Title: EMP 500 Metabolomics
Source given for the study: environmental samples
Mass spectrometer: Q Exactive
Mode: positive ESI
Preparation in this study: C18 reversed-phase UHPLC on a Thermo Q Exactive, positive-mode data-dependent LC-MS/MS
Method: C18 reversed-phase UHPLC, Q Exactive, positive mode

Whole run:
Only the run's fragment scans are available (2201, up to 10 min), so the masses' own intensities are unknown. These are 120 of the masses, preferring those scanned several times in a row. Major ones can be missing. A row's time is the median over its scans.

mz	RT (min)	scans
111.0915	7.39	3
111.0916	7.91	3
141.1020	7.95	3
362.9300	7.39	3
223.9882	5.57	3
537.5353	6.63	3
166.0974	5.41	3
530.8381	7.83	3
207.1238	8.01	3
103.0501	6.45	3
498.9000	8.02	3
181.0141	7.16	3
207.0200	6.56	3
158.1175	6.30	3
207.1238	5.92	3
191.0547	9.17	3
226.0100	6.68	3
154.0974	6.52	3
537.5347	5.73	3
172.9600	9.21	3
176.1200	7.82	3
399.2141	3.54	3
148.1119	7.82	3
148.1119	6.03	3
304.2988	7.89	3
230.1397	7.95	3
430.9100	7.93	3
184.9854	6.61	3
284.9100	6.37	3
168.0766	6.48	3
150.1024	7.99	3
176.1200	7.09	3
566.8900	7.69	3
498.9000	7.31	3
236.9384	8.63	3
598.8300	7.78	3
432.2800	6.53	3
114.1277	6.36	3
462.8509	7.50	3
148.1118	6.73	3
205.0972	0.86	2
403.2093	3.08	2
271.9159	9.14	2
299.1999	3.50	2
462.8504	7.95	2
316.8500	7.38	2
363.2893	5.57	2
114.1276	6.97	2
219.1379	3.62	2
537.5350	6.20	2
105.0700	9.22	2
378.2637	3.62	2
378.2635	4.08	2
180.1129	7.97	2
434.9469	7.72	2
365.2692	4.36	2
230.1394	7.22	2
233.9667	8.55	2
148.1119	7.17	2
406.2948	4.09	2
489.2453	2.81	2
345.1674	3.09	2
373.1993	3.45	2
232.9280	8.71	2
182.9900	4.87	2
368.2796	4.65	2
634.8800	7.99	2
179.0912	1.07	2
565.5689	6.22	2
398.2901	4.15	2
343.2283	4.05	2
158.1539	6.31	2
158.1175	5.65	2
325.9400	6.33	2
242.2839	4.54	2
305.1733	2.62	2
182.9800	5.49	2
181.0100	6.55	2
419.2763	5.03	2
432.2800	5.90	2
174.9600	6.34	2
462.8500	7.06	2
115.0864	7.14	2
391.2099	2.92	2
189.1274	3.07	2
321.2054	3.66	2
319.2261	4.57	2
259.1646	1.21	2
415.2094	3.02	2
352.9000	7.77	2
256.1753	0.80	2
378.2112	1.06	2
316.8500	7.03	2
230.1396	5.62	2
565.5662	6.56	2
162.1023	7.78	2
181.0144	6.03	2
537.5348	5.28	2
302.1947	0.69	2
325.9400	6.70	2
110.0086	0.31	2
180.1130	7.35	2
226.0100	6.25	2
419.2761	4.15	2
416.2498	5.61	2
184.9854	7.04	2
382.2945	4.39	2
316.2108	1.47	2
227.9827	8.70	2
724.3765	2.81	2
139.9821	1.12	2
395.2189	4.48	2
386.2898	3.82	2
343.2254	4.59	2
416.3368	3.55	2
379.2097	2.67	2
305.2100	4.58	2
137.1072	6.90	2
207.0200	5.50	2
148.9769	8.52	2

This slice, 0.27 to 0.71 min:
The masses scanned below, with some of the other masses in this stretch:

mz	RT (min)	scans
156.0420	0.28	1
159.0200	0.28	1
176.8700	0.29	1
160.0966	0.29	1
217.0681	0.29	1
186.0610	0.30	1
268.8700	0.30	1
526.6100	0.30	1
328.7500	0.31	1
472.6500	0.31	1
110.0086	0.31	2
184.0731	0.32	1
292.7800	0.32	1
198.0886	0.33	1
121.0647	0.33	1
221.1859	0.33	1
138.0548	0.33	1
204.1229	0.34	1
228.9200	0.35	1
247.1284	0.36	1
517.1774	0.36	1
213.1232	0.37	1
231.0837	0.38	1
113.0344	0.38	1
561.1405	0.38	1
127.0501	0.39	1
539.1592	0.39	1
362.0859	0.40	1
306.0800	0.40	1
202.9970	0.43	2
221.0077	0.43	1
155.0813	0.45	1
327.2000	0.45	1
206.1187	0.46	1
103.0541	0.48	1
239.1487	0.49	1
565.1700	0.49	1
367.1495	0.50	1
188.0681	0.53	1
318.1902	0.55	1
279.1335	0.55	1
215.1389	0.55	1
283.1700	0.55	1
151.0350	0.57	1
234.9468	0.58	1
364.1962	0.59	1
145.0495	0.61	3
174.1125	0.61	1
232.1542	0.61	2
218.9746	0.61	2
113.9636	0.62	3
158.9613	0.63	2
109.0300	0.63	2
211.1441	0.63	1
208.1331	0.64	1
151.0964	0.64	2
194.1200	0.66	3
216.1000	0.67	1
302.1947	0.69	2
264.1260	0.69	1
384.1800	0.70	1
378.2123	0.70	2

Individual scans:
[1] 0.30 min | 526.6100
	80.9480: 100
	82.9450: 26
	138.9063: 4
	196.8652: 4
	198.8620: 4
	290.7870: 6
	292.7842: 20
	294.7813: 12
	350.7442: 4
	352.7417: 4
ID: Reads as inorganic or metal-containing ion.

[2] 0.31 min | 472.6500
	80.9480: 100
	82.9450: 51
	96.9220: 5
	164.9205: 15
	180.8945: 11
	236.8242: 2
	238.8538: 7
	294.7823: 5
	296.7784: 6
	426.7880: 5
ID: Reads as inorganic or metal-containing ion.

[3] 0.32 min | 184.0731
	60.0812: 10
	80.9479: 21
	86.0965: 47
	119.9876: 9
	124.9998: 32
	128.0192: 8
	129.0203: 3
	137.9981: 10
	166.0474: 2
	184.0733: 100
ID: The ion is C5H15NO4P+. Class: Organic phosphoric acids and derivatives.
Peak assignments:
  184.0733 C5H15NO4P+ (precursor)
  124.9998 C2H6O4P+ (C3H9N lost)
  86.0965 C5H12N+ (H3PO4 lost)
  60.0812 C3H10N+

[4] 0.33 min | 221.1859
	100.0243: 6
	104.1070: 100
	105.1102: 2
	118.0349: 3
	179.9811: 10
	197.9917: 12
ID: Small ions: 104.1070 C5H14NO+. Tentative formulas, best first: C10H25N2O3+, score 0.16. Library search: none.

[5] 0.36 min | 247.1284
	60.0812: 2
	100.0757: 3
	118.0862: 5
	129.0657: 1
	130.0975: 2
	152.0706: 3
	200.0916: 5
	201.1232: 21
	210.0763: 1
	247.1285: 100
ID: The ion is C10H19N2O5+. Class: Carboxylic acids and derivatives.
Peak assignments:
  247.1285 C10H19N2O5+ (precursor)
  201.1232 C9H17N2O3+ (CH2O2 lost)
  200.0916 C9H14NO4+ (CH5NO lost)
  152.0706 C8H10NO2+
  129.0657 C5H9N2O2+
  118.0862 C5H12NO2+
  100.0757 C5H10NO+
  60.0812 C3H10N+

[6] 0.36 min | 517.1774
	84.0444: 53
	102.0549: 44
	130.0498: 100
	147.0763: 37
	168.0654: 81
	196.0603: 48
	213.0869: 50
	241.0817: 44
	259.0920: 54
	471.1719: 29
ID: Ion formula probably C20H29N4O12+. Class: Carboxylic acids and derivatives.
Peak assignments:
  471.1719 C19H27N4O10+ (CH2O2 lost)
  259.0920 C10H15N2O6+
  241.0817 C10H13N2O5+
  213.0869 C9H13N2O4+
  196.0603 C9H10NO4+
  168.0654 C8H10NO3+
  147.0763 C5H11N2O3+
  130.0498 C5H8NO3+
  102.0549 C4H8NO2+
  84.0444 C4H6NO+

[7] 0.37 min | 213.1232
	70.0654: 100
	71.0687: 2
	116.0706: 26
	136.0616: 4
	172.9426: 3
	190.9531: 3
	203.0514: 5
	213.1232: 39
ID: Likely Pro-Pro, O=C(O)C1CCCN1C(=O)C1CCCN1 or a close isomer (C10H16N2O3, [M+H]+). Class: Carboxylic acids and derivatives.
Peak assignments:
  213.1232 C10H17N2O3+ (precursor)
  116.0706 C5H10NO2+ (C5H7NO lost)
  70.0654 C4H8N+

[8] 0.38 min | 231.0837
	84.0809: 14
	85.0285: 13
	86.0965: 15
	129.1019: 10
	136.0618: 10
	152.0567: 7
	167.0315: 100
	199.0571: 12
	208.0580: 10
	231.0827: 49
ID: Neutral losses: CH4O to 199.0571. Small ions: 84.0809 C5H10N+. No confident formula. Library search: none.

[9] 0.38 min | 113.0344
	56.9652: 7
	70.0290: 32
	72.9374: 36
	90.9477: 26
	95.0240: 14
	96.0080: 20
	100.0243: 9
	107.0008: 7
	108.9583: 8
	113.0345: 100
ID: The ion is C4H5N2O2+.

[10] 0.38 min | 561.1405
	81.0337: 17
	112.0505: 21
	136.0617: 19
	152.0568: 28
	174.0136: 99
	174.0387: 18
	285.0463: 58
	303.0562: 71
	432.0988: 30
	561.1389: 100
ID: Neutral losses: C5H7NO3 to 432.0988. Small ions: 136.0617 C5H6N5+, 112.0505 C4H6N3O+, 81.0337 C5H5O+. Tentative formulas, best first: C22H23FN8O7P+, score 0.50; C23H23ClFN8O6+, score 0.50. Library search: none.

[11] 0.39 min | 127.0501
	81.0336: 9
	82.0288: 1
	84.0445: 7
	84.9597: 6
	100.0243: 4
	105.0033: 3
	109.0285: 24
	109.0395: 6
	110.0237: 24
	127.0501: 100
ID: The ion is C5H7N2O2+. This scan alone may not settle the call.

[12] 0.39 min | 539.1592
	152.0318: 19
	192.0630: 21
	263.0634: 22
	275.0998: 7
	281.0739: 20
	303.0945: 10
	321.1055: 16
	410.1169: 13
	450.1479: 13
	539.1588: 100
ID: Ion formula probably C20H28N4NaO12+.
Peak assignments:
  539.1588 C20H28N4NaO12+ (precursor)
  450.1479 C18H25N3NaO9+ (C2H3NO3 lost)
  410.1169 C15H21N3NaO9+
  192.0630 C8H11NNaO3+
  152.0318 C5H7NNaO3+

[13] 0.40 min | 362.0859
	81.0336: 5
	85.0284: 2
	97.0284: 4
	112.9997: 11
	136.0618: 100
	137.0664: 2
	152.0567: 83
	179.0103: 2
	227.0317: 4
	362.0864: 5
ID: Ion formula probably C11H17N5O7P+. Class: Purine nucleotides.
Peak assignments:
  362.0864 C11H17N5O7P+ (precursor)
  152.0567 C5H6N5O+
  136.0618 C5H6N5+
  112.9997 CH6O4P+
  97.0284 C5H5O2+
  81.0336 C5H5O+

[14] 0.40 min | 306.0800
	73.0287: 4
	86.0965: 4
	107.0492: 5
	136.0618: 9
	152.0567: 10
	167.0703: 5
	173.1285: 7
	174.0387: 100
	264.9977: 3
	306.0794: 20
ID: Tentatively Guanosine, Nc1nc2c(ncn2C2OC(CO)C(O)C2O)c(=O)[nH]1 (C10H13N5O5, [M+Na]+).
Peak assignments:
  306.0794 C10H13N5NaO5+ (precursor)
  174.0387 C5H5N5NaO+
  152.0567 C5H6N5O+
  136.0618 C5H6N5+
  107.0492 C7H7O+
Structure candidates for C10H13N5O5 [M+Na]+, most likely first:
  Guanosine, Nc1nc2c(ncn2C2OC(CO)C(O)C2O)c(=O)[nH]1, p=0.58
  Crotonoside, Nc1nc(O)nc2c1ncn2C1OC(CO)C(O)C1O, p=0.03
  something else, p=0.39

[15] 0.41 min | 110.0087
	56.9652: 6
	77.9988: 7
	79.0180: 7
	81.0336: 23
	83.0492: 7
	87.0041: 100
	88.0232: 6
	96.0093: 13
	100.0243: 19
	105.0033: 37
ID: Probably not a sample metabolite as such: magnesium adduct ion, MgC3H4NO2+.

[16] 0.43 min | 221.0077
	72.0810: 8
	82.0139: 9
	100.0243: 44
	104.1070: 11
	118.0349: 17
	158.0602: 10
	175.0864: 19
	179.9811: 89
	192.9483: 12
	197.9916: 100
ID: No confident formula. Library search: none.

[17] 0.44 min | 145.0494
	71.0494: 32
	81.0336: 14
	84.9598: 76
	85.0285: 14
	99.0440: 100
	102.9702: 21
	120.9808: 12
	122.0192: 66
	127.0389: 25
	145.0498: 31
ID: Ion formula probably C6H9O4+.
Peak assignments:
  145.0498 C6H9O4+ (precursor)
  127.0389 C6H7O3+ (H2O lost)
  99.0440 C5H7O2+ (CH2O2 lost)
  85.0285 C4H5O2+ (C2H4O2 lost)
  81.0336 C5H5O+ (CH2O2 + H2O lost)
  71.0494 C4H7O+ (C2H2O3 lost)

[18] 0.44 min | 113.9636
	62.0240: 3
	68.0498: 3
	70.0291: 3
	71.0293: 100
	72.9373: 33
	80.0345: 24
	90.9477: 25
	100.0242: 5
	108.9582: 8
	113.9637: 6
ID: Probably not a sample metabolite as such: iron adduct ion, FeC2H4NO+. This scan alone may not settle the call.

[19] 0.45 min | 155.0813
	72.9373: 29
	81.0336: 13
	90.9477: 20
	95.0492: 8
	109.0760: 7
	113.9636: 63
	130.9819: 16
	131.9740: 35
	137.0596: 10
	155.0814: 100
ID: Reads as inorganic or metal-containing ion.

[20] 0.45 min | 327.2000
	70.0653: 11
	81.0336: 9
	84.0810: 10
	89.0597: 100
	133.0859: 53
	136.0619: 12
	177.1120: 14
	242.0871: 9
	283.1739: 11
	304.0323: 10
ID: Small ions: 136.0619 C5H6N5+, 133.0859 C6H13O3+, 89.0597 C4H9O2+, 84.0810 C5H10N+, 81.0336 C5H5O+, 70.0653 C4H8N+. No confident formula. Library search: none.

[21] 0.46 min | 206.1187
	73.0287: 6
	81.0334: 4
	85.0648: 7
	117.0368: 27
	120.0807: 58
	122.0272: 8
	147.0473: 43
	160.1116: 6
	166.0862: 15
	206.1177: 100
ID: Small ions: 160.1116 C11H14N+, 120.0807 C8H10N+, 85.0648 C5H9O+, 81.0334 C5H5O+, 73.0287 C3H5O2+. No confident formula. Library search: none.

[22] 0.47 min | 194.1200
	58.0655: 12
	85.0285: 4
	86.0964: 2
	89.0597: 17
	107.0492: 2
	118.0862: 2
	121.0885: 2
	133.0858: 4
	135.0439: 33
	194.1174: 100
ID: C11H16NO2+; most likely C11H15NO2 as [M+H]+. No structure assigned.
Peak assignments:
  194.1174 C11H16NO2+ (precursor)
  135.0439 C8H7O2+ (C3H9N lost)
  118.0862 C5H12NO2+ (C6H4 lost)
  107.0492 C7H7O+ (C4H9NO lost)
  86.0964 C5H12N+
  85.0285 C4H5O2+
  58.0655 C3H8N+
Structure candidates for C11H15NO2 [M+H]+, most likely first:
  Butyl 4-aminobenzoate, CCCCOC(=O)c1ccc(N)cc1, p=0.20
  pentyl pyridine-4-carboxylate, CCCCCOC(=O)c1ccncc1, p=0.04
  something else, p=0.76

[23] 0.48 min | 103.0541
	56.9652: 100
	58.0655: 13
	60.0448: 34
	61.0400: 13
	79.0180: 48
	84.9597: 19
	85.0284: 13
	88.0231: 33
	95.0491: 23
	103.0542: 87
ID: The ion is C8H7+. This scan alone may not settle the call. Some main peaks are unassigned, so the spectrum may be mixed.

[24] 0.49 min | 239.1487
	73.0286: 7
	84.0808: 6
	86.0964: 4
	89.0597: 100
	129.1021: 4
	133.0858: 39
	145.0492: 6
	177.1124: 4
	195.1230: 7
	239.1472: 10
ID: Likely pentaethylene glycol, OCCOCCOCCOCCOCCO (C10H22O6, [M+H]+). Class: Organooxygen compounds.
Peak assignments:
  239.1472 C10H23O6+ (precursor)
  195.1230 C8H19O5+ (C2H4O lost)
  177.1124 C8H17O4+ from *CCOCCOCCOCCO
  133.0858 C6H13O3+ from *CCOCCOCCO
  89.0597 C4H9O2+ from *CCOCCO
  73.0286 C3H5O2+
Structure candidates for C10H22O6 [M+H]+, most likely first:
  pentaethylene glycol, OCCOCCOCCOCCOCCO, p=0.78
  something else, p=0.22

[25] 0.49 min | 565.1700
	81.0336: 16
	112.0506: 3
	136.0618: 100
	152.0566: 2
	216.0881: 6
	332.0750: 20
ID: C20H26N10O8P+; most likely C20H25N10O8P as [M+H]+. No structure assigned. Class: Purine nucleotides.
Peak assignments:
  216.0881 C10H10N5O+
  136.0618 C5H6N5+
  81.0336 C5H5O+
Structure candidates for C20H25N10O8P [M+H]+, most likely first:
  dApdA, Nc1ncnc2c1ncn2C1CC(O)C(COP(=O)(O)OC2CC(n3cnc4c(N)ncnc43)OC2CO)O1, p=0.26
  Nc1ncnc2c1ncn2C1CC(O)C(COP(=O)(O)OCC2OC(n3cnc4c(N)ncnc43)CC2O)O1, p=0.19
  something else, p=0.55

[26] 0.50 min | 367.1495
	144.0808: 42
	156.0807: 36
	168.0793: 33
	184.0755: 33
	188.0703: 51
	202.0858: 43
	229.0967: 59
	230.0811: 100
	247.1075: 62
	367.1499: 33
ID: Tentative formulas, best first: C17H23N2O7+, score 0.93. If right, neutral C17H22N2O7, [M+H]+. Under C17H23N2O7+: fragments: 247.1075 C13H15N2O3+, 230.0811 C13H12NO3+, 229.0967 C13H13N2O2+, 202.0858 C12H12NO2+, 188.0703 C11H10NO2+, 184.0755 C12H10NO+, 156.0807 C11H10N+, 144.0808 C10H10N+. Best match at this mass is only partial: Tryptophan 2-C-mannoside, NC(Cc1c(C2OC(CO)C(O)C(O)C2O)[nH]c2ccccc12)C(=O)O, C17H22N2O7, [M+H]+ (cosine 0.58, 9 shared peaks).

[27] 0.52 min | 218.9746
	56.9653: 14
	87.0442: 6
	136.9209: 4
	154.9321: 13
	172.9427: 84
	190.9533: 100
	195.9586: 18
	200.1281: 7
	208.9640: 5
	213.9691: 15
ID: Reads as inorganic or metal-containing ion.

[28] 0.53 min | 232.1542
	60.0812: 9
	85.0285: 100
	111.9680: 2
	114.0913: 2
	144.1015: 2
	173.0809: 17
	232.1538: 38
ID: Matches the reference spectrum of CAR 4:0: C11H22NO4, ion [M]+. Branching and the place of the chain on the backbone are not determined. Class: acylcarnitine.
Peak assignments:
  232.1538 C11H22NO4+ (precursor)
  173.0809 C8H13O4+ (C3H9N lost)
  144.1015 C7H14NO2+ (C4H8O2 lost)
  85.0285 C4H5O2+
  60.0812 C3H10N+

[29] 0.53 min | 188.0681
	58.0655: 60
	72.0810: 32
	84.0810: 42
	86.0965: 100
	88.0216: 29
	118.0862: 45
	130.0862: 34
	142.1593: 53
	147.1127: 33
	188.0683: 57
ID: Small ions: 84.0810 C5H10N+, 58.0655 C3H8N+. No confident formula. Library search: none.

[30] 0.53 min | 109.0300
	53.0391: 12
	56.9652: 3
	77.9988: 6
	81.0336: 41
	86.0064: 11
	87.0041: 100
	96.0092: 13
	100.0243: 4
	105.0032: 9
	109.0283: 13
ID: C6H5O2+; most likely C6H4O2 as [M+H]+. No structure assigned. Some main peaks are unassigned, so the spectrum may be mixed.

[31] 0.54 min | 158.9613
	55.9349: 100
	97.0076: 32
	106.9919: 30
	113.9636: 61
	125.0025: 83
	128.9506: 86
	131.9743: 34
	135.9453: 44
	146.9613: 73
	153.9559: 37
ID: Reads as salt cluster ion.

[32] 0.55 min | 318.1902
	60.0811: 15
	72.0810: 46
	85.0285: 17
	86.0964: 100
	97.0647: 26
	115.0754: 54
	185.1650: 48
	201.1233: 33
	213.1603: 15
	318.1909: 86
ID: Ion formula probably C15H28NO6+.
Peak assignments:
  318.1909 C15H28NO6+ (precursor)
  115.0754 C6H11O2+
  97.0647 C6H9O+
  86.0964 C5H12N+
  85.0285 C4H5O2+
  72.0810 C4H10N+
  60.0811 C3H10N+

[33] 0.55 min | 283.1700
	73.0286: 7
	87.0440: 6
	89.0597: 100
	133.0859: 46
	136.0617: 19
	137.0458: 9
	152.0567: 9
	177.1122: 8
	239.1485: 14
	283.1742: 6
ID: Small ions: 136.0617 C5H6N5+, 133.0859 C6H13O3+, 89.0597 C4H9O2+, 87.0440 C4H7O2+, 73.0286 C3H5O2+. No confident formula. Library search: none.

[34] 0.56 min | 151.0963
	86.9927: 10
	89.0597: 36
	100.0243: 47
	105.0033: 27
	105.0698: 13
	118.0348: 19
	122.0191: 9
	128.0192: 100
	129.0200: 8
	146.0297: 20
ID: C6H15O4+; most likely C6H14O4 as [M+H]+. No structure assigned. Some main peaks are unassigned, so the spectrum may be mixed.

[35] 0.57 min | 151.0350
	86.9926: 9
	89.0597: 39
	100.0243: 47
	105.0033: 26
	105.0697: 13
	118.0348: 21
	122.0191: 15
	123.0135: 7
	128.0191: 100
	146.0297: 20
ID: Probably not a sample metabolite as such: magnesium adduct ion, MgC5H7N2O2+.

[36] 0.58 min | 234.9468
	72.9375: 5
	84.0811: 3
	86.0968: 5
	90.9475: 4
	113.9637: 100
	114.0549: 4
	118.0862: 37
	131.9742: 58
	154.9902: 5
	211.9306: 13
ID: Reads as inorganic or metal-containing ion.

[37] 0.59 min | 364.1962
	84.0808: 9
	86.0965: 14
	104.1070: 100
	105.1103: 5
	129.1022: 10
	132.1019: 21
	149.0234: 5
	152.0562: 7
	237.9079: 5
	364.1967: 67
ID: Small ions: 132.1019 C6H14NO2+, 129.1022 C6H13N2O+, 104.1070 C5H14NO+, 86.0965 C5H12N+, 84.0808 C5H10N+. No confident formula. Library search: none.

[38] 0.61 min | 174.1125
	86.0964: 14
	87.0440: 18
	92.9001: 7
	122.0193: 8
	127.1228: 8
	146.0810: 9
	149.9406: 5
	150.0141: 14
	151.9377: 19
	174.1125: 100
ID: C8H16NO3+; most likely C8H15NO3 as [M+H]+. No structure assigned.

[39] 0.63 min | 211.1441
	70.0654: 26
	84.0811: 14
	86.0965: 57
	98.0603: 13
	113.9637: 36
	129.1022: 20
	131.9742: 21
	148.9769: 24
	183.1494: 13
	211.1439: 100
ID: The ion is C11H19N2O2+. Class: Carboxylic acids and derivatives.
Peak assignments:
  211.1439 C11H19N2O2+ (precursor)
  183.1494 C10H19N2O+ (CO lost)
  129.1022 C6H13N2O+ (C5H6O lost)
  98.0603 C5H8NO+
  86.0965 C5H12N+
  84.0811 C5H10N+
  70.0654 C4H8N+
Structure candidates for C11H18N2O2 [M+H]+, most likely first:
  Cyclo(proline-leucine), CC(C)CC1NC(=O)C2CCCN2C1=O, p=0.10
  something else, p=0.90

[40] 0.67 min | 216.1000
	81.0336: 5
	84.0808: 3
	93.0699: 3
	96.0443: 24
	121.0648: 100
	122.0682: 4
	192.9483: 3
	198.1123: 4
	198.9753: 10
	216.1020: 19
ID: C13H14NO2+; most likely C13H13NO2 as [M+H]+. No structure assigned.
Peak assignments:
  216.1020 C13H14NO2+ (precursor)
  121.0648 C8H9O+ (C5H5NO lost)
  96.0443 C5H6NO+
  81.0336 C5H5O+

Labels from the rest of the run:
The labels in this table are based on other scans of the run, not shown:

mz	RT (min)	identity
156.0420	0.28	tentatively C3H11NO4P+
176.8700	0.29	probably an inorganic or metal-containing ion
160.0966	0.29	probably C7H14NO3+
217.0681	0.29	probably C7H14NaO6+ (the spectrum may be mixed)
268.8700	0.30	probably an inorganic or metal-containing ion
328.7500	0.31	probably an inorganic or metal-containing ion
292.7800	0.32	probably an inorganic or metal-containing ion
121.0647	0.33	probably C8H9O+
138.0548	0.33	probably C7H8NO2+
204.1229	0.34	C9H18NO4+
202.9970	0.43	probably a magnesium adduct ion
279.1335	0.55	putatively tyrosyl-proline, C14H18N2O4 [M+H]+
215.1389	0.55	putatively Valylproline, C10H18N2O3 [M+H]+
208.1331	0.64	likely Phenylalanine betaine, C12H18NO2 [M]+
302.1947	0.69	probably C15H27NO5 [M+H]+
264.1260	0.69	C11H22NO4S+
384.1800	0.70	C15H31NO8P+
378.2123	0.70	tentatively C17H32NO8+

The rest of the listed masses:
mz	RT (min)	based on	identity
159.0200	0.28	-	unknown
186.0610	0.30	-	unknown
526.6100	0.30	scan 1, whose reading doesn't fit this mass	unknown
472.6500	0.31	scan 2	probably an inorganic or metal-containing ion
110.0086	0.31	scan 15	probably a magnesium adduct ion
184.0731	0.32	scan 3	C5H15NO4P+
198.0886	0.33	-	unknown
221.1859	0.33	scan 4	unknown
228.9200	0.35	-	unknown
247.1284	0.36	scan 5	C10H19N2O5+
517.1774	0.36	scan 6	tentatively C20H29N4O12+
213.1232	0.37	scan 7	likely Pro-Pro or an isomer, C10H16N2O3 [M+H]+
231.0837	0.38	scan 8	unknown
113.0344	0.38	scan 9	probably C4H5N2O2+
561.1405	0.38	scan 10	unknown
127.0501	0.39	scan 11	probably C5H7N2O2+
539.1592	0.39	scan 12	tentatively C20H28N4NaO12+
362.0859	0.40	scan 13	tentatively C11H17N5O7P+
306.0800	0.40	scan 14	tentatively Guanosine, C10H13N5O5 [M+Na]+
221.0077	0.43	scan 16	unknown
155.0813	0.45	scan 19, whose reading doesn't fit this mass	unknown
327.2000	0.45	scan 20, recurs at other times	unknown (perhaps background, or a peak's tail)
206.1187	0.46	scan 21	unknown
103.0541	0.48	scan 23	probably C8H7+ (the spectrum may be mixed)
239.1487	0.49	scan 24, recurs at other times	likely pentaethylene glycol, C10H22O6 [M+H]+, usually a lab contaminant (perhaps background, or a peak's tail)
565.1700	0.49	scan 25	probably C20H25N10O8P [M+H]+
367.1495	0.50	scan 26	unknown
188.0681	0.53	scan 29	unknown
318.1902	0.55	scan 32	tentatively C15H28NO6+
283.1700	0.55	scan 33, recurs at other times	unknown (perhaps background, or a peak's tail)
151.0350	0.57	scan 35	probably a magnesium adduct ion
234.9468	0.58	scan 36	probably an inorganic or metal-containing ion
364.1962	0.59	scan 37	unknown
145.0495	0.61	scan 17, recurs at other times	tentatively C6H9O4+ (perhaps background, or a peak's tail)
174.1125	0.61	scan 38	probably C8H15NO3 [M+H]+
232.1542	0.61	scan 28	putatively CAR 4:0, C11H22NO4 [M]+
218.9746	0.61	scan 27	probably an inorganic or metal-containing ion
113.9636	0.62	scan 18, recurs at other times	probably an iron adduct ion (perhaps background, or a peak's tail)
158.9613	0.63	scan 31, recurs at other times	probably a salt cluster ion (perhaps background, or a peak's tail)
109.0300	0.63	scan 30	probably C6H4O2 [M+H]+ (the spectrum may be mixed)
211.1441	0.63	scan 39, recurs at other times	C11H19N2O2+ (perhaps background, or a peak's tail)
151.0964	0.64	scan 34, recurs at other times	probably C6H14O4 [M+H]+ (the spectrum may be mixed) (perhaps background, or a peak's tail)
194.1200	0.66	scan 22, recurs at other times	probably C11H15NO2 [M+H]+ (perhaps background, or a peak's tail)
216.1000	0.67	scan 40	probably C13H13NO2 [M+H]+